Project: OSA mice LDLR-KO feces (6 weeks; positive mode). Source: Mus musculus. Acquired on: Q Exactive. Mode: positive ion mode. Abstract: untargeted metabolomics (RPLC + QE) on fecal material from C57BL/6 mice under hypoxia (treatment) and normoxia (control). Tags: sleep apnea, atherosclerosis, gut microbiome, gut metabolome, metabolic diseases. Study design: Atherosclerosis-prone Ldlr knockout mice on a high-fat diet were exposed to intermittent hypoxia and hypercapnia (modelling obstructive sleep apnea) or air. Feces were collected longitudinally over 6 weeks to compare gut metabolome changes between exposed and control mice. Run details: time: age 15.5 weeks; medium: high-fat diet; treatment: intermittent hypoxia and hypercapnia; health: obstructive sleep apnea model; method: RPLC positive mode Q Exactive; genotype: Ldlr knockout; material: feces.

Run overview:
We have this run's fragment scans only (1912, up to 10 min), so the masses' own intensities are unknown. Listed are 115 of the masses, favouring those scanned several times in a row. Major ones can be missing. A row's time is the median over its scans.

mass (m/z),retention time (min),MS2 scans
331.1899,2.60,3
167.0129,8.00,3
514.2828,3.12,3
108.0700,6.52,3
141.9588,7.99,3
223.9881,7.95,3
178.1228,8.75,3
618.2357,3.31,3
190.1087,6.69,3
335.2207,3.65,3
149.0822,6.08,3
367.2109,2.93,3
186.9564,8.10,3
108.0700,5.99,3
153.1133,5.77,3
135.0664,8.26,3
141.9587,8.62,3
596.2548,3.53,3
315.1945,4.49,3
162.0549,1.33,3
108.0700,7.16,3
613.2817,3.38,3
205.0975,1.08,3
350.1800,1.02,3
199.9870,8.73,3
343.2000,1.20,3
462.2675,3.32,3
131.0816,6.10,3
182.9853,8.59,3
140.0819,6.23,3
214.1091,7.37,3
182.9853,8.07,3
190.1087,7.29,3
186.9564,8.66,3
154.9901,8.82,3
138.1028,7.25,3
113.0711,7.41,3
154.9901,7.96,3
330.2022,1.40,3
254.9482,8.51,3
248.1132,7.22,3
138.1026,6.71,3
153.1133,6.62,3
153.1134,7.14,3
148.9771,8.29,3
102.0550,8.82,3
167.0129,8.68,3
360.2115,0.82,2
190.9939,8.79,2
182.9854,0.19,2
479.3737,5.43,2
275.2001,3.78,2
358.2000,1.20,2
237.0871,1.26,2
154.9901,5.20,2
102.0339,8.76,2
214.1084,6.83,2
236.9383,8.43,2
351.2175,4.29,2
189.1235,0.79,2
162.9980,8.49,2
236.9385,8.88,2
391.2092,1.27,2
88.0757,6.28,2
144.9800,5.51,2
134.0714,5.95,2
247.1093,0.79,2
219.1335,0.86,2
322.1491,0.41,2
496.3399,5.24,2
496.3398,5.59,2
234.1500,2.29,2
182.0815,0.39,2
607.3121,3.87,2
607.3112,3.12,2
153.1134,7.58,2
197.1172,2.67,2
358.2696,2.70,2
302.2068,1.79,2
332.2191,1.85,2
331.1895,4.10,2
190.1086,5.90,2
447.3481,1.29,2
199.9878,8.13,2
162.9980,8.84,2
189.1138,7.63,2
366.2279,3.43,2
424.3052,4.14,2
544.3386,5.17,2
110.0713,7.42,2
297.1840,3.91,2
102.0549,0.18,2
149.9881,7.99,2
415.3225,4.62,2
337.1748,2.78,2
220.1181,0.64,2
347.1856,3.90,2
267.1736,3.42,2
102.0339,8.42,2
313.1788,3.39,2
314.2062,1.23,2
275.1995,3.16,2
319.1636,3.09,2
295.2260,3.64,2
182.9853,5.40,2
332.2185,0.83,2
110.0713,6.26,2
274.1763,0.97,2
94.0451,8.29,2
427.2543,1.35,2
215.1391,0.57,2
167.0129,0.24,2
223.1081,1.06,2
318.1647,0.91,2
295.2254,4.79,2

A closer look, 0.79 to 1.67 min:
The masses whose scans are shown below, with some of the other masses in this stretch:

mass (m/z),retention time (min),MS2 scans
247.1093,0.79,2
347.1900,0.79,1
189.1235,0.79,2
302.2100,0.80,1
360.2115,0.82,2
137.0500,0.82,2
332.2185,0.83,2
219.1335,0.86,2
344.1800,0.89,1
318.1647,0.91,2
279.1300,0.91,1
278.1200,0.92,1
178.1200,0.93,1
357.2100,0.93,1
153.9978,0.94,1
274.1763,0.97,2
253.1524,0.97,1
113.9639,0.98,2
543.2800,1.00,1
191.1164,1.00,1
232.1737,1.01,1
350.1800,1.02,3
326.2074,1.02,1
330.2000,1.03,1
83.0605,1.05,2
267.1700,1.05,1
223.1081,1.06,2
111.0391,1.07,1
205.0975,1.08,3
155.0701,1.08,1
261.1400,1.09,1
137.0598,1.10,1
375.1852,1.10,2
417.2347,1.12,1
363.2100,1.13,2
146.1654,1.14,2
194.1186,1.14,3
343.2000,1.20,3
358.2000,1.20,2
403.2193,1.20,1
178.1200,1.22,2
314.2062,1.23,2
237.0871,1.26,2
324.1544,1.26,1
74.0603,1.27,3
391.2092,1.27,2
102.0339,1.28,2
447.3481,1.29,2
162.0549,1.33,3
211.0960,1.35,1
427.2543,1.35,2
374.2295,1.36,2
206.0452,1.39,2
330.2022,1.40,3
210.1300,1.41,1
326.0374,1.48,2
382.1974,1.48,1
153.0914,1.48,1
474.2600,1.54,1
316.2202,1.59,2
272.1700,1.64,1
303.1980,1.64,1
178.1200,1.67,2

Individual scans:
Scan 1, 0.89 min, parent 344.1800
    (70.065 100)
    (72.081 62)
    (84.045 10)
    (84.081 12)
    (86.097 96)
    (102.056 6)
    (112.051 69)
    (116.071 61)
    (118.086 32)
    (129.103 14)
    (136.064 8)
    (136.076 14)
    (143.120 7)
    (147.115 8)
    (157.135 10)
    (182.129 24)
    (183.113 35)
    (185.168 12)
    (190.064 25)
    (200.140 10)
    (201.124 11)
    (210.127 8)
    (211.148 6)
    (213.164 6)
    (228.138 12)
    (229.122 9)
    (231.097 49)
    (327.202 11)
Tentatively Leu-Asp-Pro, CC(C)CC(N)C(=O)NC(CC(=O)O)C(=O)N1CCCC1C(=O)O or a related isomer (C15H25N3O6, [M+H]+).
Candidates for C15H25N3O6 [M+H]+, with the chance of each:
  18% Leu-Asp-Pro, CC(C)CC(N)C(=O)NC(CC(=O)O)C(=O)N1CCCC1C(=O)O
  8% Ile-Asp-Pro, CCC(C)C(N)C(=O)NC(CC(=O)O)C(=O)N1CCCC1C(=O)O
  74% other
Peak assignments:
  70.065 C4H8N+
  72.081 C4H10N+
  84.045 C4H6NO+
  84.081 C5H10N+
  86.097 C5H12N+
  102.056 C4H8NO2+
  112.051 C4H6N3O+
  116.071 C5H10NO2+
  118.086 C5H12NO2+
  129.103 C6H13N2O+
  136.076 C8H10NO+
  182.129 C9H16N3O+
  183.113 C9H15N2O2+
  200.140 C9H18N3O2+
  201.124 C9H17N2O3+
  231.097 C9H15N2O5+

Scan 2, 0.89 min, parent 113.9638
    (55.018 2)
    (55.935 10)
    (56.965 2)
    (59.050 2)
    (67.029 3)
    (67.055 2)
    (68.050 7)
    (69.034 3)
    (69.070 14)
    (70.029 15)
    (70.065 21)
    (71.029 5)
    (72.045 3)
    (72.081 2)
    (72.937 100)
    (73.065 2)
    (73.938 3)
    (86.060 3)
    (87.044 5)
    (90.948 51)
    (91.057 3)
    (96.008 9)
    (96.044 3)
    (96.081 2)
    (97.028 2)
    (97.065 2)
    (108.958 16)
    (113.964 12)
Probably not a sample metabolite as such: iron adduct ion, FeC2H4NO+.

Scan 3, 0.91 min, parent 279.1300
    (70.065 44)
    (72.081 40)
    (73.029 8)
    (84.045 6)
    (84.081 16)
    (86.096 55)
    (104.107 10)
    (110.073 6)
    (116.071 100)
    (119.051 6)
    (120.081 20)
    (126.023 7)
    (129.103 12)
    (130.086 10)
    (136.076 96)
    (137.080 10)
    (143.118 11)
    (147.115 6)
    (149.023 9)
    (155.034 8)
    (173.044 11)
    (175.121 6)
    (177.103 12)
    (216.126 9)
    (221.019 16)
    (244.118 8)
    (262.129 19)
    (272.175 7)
By mass alone: 120.081 C8H10N+, 116.071 C5H10NO2+, 104.107 C5H14NO+, 86.096 C5H12N+, 84.081 C5H10N+, 84.045 C4H6NO+, 73.029 C3H5O2+, 72.081 C4H10N+, 70.065 C4H8N+. Formula candidates: C9H19N4O6+, score 0.21. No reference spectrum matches.

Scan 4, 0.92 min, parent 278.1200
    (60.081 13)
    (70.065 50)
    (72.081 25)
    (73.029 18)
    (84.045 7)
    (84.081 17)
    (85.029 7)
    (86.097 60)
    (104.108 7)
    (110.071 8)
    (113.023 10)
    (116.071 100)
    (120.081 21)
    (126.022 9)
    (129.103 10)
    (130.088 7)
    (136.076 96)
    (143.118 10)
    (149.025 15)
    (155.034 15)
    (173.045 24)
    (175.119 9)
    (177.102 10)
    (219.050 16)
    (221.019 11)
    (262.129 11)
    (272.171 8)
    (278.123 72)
By mass alone: 120.081 C8H10N+, 116.071 C5H10NO2+, 104.108 C5H14NO+, 86.097 C5H12N+, 85.029 C4H5O2+, 84.081 C5H10N+, 84.045 C4H6NO+, 73.029 C3H5O2+, 72.081 C4H10N+, 70.065 C4H8N+, 60.081 C3H10N+. Formula: undetermined. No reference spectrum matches.

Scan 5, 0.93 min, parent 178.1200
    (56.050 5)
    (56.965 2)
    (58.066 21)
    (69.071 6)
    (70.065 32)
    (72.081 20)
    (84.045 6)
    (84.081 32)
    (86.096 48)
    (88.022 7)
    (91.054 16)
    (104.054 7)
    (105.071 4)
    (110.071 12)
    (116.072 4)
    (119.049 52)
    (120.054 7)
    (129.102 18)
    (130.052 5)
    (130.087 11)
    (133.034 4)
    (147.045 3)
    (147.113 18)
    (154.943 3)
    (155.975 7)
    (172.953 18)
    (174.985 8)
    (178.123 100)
Ion C11H16NO+, likely [M+H]+ of C11H15NO; structure open.
Peak assignments:
  56.050 C3H6N+
  58.066 C3H8N+
  69.071 C5H9+
  70.065 C4H8N+
  72.081 C4H10N+
  84.045 C4H6NO+
  84.081 C5H10N+
  86.096 C5H12N+
  91.054 C7H7+
  105.071 C8H9+
  119.049 C8H7O+
  178.123 precursor

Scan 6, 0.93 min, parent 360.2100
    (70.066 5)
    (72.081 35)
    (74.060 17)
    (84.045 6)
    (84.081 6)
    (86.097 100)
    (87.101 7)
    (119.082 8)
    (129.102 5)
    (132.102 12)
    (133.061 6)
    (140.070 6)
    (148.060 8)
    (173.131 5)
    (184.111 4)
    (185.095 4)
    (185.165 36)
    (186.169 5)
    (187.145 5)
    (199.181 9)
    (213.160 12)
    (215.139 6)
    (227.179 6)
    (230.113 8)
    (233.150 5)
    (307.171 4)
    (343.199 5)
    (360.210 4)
Tentatively Leu-Val-Glu, CC(C)CC(N)C(=O)NC(C(=O)NC(CCC(=O)O)C(=O)O)C(C)C or a related isomer (C16H29N3O6, [M+H]+). Likely class: Polypeptides.
Candidates for C16H29N3O6 [M+H]+, with the chance of each:
  8% Leu-Val-Glu, CC(C)CC(N)C(=O)NC(C(=O)NC(CCC(=O)O)C(=O)O)C(C)C
  6% Val-Leu-Glu, CC(C)CC(NC(=O)C(N)C(C)C)C(=O)NC(CCC(=O)O)C(=O)O
  86% other
Peak assignments:
  70.066 C4H8N+
  72.081 C4H10N+
  74.060 C3H8NO+
  84.045 C4H6NO+
  84.081 C5H10N+
  86.097 C5H12N+
  119.082 C4H11N2O2+
  129.102 C6H13N2O+
  132.102 C6H14NO2+
  133.061 C4H9N2O3+
  140.070 C7H10NO2+
  148.060 C5H10NO4+
  185.165 C10H21N2O+
  187.145 C9H19N2O2+
  199.181 C11H23N2O+
  213.160 C11H21N2O2+
  215.139 C10H19N2O3+
  230.113 C9H16N3O4+
  233.150 C10H21N2O4+
  360.210 precursor

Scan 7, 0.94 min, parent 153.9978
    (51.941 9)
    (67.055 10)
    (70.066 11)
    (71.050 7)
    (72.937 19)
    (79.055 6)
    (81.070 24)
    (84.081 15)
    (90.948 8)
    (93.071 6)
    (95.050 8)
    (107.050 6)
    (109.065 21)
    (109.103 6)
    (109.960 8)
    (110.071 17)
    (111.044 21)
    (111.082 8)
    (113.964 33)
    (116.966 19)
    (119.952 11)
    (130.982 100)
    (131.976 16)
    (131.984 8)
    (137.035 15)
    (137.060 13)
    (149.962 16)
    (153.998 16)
Reads as inorganic or metal-containing ion.

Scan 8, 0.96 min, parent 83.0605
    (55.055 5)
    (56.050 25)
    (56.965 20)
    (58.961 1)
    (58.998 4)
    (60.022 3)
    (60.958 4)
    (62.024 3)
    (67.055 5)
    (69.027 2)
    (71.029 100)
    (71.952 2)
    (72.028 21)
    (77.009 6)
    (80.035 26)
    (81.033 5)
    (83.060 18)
Best ion formula, uncertain: C4H7N2+. This scan alone may not settle the call. Some main peaks are unassigned, so the spectrum may be mixed.

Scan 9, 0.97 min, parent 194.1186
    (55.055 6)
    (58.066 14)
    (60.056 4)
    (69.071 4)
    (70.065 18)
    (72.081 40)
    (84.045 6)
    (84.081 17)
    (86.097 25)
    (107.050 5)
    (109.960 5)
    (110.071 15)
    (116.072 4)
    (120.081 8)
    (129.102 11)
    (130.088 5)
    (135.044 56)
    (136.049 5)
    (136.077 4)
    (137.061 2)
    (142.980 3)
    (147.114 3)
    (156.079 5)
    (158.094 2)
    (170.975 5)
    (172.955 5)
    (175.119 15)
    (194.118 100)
Best ion formula, uncertain: C11H16NO2+.
Peak assignments:
  55.055 C4H7+
  58.066 C3H8N+
  69.071 C5H9+
  70.065 C4H8N+
  72.081 C4H10N+
  84.045 C4H6NO+
  84.081 C5H10N+
  86.097 C5H12N+
  107.050 C7H7O+
  116.072 C5H10NO2+
  120.081 C8H10N+
  135.044 C8H7O2+
  194.118 precursor

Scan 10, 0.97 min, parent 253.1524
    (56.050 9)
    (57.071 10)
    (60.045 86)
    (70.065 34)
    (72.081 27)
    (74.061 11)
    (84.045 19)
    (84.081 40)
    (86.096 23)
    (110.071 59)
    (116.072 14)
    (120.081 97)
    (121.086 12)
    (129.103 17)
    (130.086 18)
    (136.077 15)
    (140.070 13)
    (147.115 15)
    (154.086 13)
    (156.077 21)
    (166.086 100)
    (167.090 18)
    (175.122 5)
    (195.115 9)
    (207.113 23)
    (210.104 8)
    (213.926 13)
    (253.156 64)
By mass alone: 86.096 C5H12N+, 84.081 C5H10N+, 84.045 C4H6NO+, 74.061 C3H8NO+, 72.081 C4H10N+, 70.065 C4H8N+, 60.045 C2H6NO+, 57.071 C4H9+, 56.050 C3H6N+. Formula: undetermined. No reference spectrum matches.

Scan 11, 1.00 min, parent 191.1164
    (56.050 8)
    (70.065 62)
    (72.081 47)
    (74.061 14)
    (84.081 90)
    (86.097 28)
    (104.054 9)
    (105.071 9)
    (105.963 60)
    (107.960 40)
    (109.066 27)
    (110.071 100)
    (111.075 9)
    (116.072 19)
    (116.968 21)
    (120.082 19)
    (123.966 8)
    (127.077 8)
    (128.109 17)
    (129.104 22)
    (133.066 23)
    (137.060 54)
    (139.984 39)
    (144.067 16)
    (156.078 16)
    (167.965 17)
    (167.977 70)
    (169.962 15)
Best ion formula, uncertain: C11H15N2O+. Another ion of the same compound would help confirm this. Some main peaks are unassigned, so the spectrum may be mixed.

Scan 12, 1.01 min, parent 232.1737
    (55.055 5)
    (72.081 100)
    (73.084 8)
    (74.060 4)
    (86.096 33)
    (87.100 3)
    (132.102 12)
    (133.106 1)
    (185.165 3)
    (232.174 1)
By mass alone: 86.096 C5H12N+, 72.081 C4H10N+. Formula candidates: C12H26NOS+, score 0.48. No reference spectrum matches.

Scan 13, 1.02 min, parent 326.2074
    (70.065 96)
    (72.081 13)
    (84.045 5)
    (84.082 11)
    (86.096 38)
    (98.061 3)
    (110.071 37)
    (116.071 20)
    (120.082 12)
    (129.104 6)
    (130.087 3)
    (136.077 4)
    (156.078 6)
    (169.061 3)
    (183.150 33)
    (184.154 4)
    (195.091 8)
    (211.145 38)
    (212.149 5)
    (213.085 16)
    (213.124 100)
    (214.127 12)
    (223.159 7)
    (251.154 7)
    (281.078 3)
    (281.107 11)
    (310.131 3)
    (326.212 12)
Tentatively Ile-Pro-Pro, CCC(C)C(N)C(=O)N1CCCC1C(=O)N1CCCC1C(=O)O or a related isomer (C16H27N3O4, [M+H]+). Likely class: Polypeptides.
Peak assignments:
  70.065 C4H8N+
  72.081 C4H10N+
  84.045 C4H6NO+
  84.082 C5H10N+
  86.096 C5H12N+
  110.071 C5H8N3+
  116.071 C5H10NO2+
  183.150 C10H19N2O+
  195.091 C13H11N2+
  211.145 C11H19N2O2+
  213.124 C10H17N2O3+

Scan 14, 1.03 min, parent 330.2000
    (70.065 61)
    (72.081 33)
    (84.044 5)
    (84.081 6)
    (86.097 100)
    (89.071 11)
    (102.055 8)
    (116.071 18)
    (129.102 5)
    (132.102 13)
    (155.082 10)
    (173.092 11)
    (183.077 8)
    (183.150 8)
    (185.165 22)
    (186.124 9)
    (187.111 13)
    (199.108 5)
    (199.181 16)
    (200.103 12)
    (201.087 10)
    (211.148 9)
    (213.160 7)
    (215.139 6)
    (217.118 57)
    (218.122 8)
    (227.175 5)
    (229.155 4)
Ion C15H28N3O5+, likely [M+H]+ of C15H27N3O5; structure open.
Peak assignments:
  70.065 C4H8N+
  72.081 C4H10N+
  84.044 C4H6NO+
  84.081 C5H10N+
  86.097 C5H12N+
  89.071 C3H9N2O+
  102.055 C4H8NO2+
  116.071 C5H10NO2+
  129.102 C6H13N2O+
  132.102 C6H14NO2+
  155.082 C7H11N2O2+
  173.092 C7H13N2O3+
  183.077 C8H11N2O3+
  183.150 C10H19N2O+
  185.165 C10H21N2O+
  186.124 C8H16N3O2+
  187.111 C13H15O+
  199.108 C9H15N2O3+
  199.181 C11H23N2O+
  200.103 C8H14N3O3+
  201.087 C8H13N2O4+
  213.160 C11H21N2O2+
  215.139 C10H19N2O3+
  217.118 C9H17N2O4+
  227.175 C12H23N2O2+
  229.155 C11H21N2O3+

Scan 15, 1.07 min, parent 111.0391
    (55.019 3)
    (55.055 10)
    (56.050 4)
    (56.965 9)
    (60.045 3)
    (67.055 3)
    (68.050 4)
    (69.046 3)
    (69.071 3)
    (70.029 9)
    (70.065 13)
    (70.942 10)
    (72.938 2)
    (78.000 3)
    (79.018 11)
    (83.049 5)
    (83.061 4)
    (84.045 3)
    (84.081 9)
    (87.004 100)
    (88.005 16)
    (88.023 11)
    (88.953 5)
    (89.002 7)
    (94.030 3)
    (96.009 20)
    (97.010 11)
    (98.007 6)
Formula: undetermined. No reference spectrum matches.

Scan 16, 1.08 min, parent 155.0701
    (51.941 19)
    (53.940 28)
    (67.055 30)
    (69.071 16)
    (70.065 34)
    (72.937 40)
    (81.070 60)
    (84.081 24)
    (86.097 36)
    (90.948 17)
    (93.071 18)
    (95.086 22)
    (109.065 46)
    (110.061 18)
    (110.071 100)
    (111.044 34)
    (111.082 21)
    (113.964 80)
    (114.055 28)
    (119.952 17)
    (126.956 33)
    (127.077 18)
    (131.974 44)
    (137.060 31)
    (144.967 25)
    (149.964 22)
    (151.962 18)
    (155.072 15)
Neutral losses: H2O to 137.060, CH2O2 to 109.065, C2H2O3 to 81.070, C3H2O3 to 69.071. By mass alone: 114.055 C5H8NO2+, 111.082 C7H11O+, 110.061 C6H8NO+, 95.086 C7H11+, 93.071 C7H9+, 81.070 C6H9+, 69.071 C5H9+, 67.055 C5H7+. Formula: undetermined. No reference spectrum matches.

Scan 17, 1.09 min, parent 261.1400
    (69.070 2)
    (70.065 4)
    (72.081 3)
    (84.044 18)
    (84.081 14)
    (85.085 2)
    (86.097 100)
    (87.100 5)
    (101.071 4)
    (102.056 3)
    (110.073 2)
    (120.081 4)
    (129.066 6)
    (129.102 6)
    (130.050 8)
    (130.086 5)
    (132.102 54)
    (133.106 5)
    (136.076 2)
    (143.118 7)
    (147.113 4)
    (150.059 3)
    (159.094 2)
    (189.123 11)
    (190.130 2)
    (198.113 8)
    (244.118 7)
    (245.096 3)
By mass alone: 86.097 C5H12N+, 84.081 C5H10N+, 84.044 C4H6NO+. Formula: undetermined. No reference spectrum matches.

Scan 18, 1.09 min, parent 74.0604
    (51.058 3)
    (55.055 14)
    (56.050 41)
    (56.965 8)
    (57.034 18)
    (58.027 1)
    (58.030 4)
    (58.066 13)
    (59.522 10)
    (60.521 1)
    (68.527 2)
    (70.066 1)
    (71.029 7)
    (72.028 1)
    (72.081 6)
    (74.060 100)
Composition C3H8NO+; not identified further. Possibly formed in the source.
Peak assignments:
  56.050 C3H6N+
  57.034 C3H5O+
  58.030 C2H4NO+
  74.060 precursor

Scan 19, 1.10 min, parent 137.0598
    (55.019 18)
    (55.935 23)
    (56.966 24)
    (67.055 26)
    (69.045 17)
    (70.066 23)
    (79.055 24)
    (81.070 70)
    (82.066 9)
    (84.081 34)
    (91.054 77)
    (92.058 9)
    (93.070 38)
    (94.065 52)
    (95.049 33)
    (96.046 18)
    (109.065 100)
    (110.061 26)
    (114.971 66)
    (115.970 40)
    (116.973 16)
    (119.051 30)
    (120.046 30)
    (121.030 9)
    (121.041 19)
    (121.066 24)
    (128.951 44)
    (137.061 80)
Neutral losses: CO to 109.065, C2H2O to 95.049, CO2 to 93.070, CH2O2 to 91.054. By mass alone: 96.046 C5H6NO+, 93.070 C7H9+, 91.054 C7H7+, 81.070 C6H9+, 79.055 C6H7+, 69.045 C3H5N2+, 67.055 C5H7+, 55.019 C3H3O+. Formula: undetermined. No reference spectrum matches.

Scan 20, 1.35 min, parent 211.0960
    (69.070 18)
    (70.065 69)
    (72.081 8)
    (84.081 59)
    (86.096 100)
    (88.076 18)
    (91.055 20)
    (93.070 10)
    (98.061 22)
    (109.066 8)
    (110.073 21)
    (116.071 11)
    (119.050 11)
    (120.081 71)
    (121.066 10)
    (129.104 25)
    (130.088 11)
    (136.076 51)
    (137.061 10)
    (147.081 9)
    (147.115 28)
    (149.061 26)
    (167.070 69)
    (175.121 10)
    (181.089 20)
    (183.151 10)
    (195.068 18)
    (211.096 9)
By mass alone: 121.066 C8H9O+, 120.081 C8H10N+, 116.071 C5H10NO2+, 109.066 C7H9O+, 93.070 C7H9+, 91.055 C7H7+, 88.076 C4H10NO+, 72.081 C4H10N+, 70.065 C4H8N+, 69.070 C5H9+. Formula: undetermined. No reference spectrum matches.

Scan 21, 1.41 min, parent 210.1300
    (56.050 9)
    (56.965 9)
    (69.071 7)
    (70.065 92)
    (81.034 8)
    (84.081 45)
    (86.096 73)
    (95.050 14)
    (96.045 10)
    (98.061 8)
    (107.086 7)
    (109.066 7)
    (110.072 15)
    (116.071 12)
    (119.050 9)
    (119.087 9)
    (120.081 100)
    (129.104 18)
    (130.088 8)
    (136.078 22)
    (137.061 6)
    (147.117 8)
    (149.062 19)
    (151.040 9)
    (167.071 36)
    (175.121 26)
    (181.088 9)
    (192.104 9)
By mass alone: 147.117 C11H15+, 120.081 C8H10N+, 107.086 C8H11+, 86.096 C5H12N+, 84.081 C5H10N+, 70.065 C4H8N+, 69.071 C5H9+, 56.050 C3H6N+. Formula candidates: C12H20NS+, score 0.08. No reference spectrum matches.

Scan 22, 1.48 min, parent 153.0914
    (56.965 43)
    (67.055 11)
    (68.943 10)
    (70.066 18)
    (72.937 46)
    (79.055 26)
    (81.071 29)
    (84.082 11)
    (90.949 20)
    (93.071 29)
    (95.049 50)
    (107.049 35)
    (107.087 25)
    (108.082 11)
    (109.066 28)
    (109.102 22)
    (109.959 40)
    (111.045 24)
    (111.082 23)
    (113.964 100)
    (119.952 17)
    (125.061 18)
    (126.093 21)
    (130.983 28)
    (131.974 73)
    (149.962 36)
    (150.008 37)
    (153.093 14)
Neutral losses: C3H6 to 111.045, CH2O2 to 107.087, C2H6O to 107.049, C2H4O2 to 93.071. By mass alone: 125.061 C7H9O2+, 111.045 C6H7O2+, 109.102 C8H13+, 109.066 C7H9O+, 108.082 C7H10N+, 107.087 C8H11+, 93.071 C7H9+, 84.082 C5H10N+, 81.071 C6H9+, 79.055 C6H7+, 67.055 C5H7+. Formula: undetermined. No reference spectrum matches.

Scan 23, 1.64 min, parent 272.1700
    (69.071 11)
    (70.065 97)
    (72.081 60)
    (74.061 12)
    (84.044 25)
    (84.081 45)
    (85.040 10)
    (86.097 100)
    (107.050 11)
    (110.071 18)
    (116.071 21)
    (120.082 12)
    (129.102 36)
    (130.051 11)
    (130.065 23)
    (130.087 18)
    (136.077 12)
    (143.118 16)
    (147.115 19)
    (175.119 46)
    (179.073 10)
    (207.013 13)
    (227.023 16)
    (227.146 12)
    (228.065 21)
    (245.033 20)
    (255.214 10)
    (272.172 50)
By mass alone: 116.071 C5H10NO2+, 86.097 C5H12N+, 84.081 C5H10N+, 84.044 C4H6NO+, 74.061 C3H8NO+, 72.081 C4H10N+, 70.065 C4H8N+, 69.071 C5H9+. Formula: undetermined. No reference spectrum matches.

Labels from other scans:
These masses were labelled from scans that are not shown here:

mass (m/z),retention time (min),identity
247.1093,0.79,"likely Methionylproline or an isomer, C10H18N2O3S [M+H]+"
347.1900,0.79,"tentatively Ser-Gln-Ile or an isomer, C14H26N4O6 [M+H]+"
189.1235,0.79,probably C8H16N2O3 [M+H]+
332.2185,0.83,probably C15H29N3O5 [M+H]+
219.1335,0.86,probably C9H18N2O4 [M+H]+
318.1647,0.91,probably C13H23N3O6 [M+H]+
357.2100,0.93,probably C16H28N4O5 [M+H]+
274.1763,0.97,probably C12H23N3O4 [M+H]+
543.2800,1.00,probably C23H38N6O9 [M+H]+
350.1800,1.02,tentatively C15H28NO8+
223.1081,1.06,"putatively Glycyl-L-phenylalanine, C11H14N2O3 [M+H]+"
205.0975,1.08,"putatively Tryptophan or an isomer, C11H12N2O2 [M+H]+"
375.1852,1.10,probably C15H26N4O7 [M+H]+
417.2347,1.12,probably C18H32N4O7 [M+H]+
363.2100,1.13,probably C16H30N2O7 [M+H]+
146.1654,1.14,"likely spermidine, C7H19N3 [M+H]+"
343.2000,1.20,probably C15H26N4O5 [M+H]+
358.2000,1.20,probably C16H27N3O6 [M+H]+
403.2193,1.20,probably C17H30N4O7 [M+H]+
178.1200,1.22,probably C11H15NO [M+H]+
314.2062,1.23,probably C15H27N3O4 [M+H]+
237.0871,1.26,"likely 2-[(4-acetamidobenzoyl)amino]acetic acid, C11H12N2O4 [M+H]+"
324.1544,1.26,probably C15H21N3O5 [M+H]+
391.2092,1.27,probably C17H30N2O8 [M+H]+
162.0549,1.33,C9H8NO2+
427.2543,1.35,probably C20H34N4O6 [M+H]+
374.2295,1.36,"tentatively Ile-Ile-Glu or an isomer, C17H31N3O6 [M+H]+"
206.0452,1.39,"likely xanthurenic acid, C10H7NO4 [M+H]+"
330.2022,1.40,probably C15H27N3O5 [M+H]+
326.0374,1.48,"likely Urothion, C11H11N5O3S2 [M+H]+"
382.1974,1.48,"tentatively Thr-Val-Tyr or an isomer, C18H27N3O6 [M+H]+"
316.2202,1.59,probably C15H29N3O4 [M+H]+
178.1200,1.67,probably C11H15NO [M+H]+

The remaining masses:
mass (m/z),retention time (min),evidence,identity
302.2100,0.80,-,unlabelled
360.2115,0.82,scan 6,"tentatively Leu-Val-Glu or an isomer, C16H29N3O6 [M+H]+"
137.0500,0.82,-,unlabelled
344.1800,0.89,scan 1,"tentatively Leu-Asp-Pro or an isomer, C15H25N3O6 [M+H]+"
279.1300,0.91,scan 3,unlabelled
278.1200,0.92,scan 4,unlabelled
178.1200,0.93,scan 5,probably C11H15NO [M+H]+
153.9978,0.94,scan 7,probably an inorganic or metal-containing ion
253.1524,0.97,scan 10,unlabelled
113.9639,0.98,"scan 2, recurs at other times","probably an iron adduct ion (perhaps background, or a peak's tail)"
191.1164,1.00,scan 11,tentatively C11H15N2O+ (the spectrum may be mixed)
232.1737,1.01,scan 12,unlabelled
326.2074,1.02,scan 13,"tentatively Ile-Pro-Pro or an isomer, C16H27N3O4 [M+H]+"
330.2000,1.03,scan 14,probably C15H27N3O5 [M+H]+
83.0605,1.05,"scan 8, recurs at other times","tentatively C4H7N2+ (the spectrum may be mixed) (perhaps background, or a peak's tail)"
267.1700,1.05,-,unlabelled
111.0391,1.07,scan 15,unlabelled
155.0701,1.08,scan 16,unlabelled
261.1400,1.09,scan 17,unlabelled
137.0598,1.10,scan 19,unlabelled
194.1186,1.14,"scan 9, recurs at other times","tentatively C11H16NO2+ (perhaps background, or a peak's tail)"
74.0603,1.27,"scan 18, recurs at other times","C3H8NO+ (perhaps background, or a peak's tail)"
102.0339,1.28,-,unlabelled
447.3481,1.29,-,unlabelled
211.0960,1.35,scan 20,unlabelled
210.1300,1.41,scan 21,unlabelled
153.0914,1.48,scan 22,unlabelled
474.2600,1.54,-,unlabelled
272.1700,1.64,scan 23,unlabelled
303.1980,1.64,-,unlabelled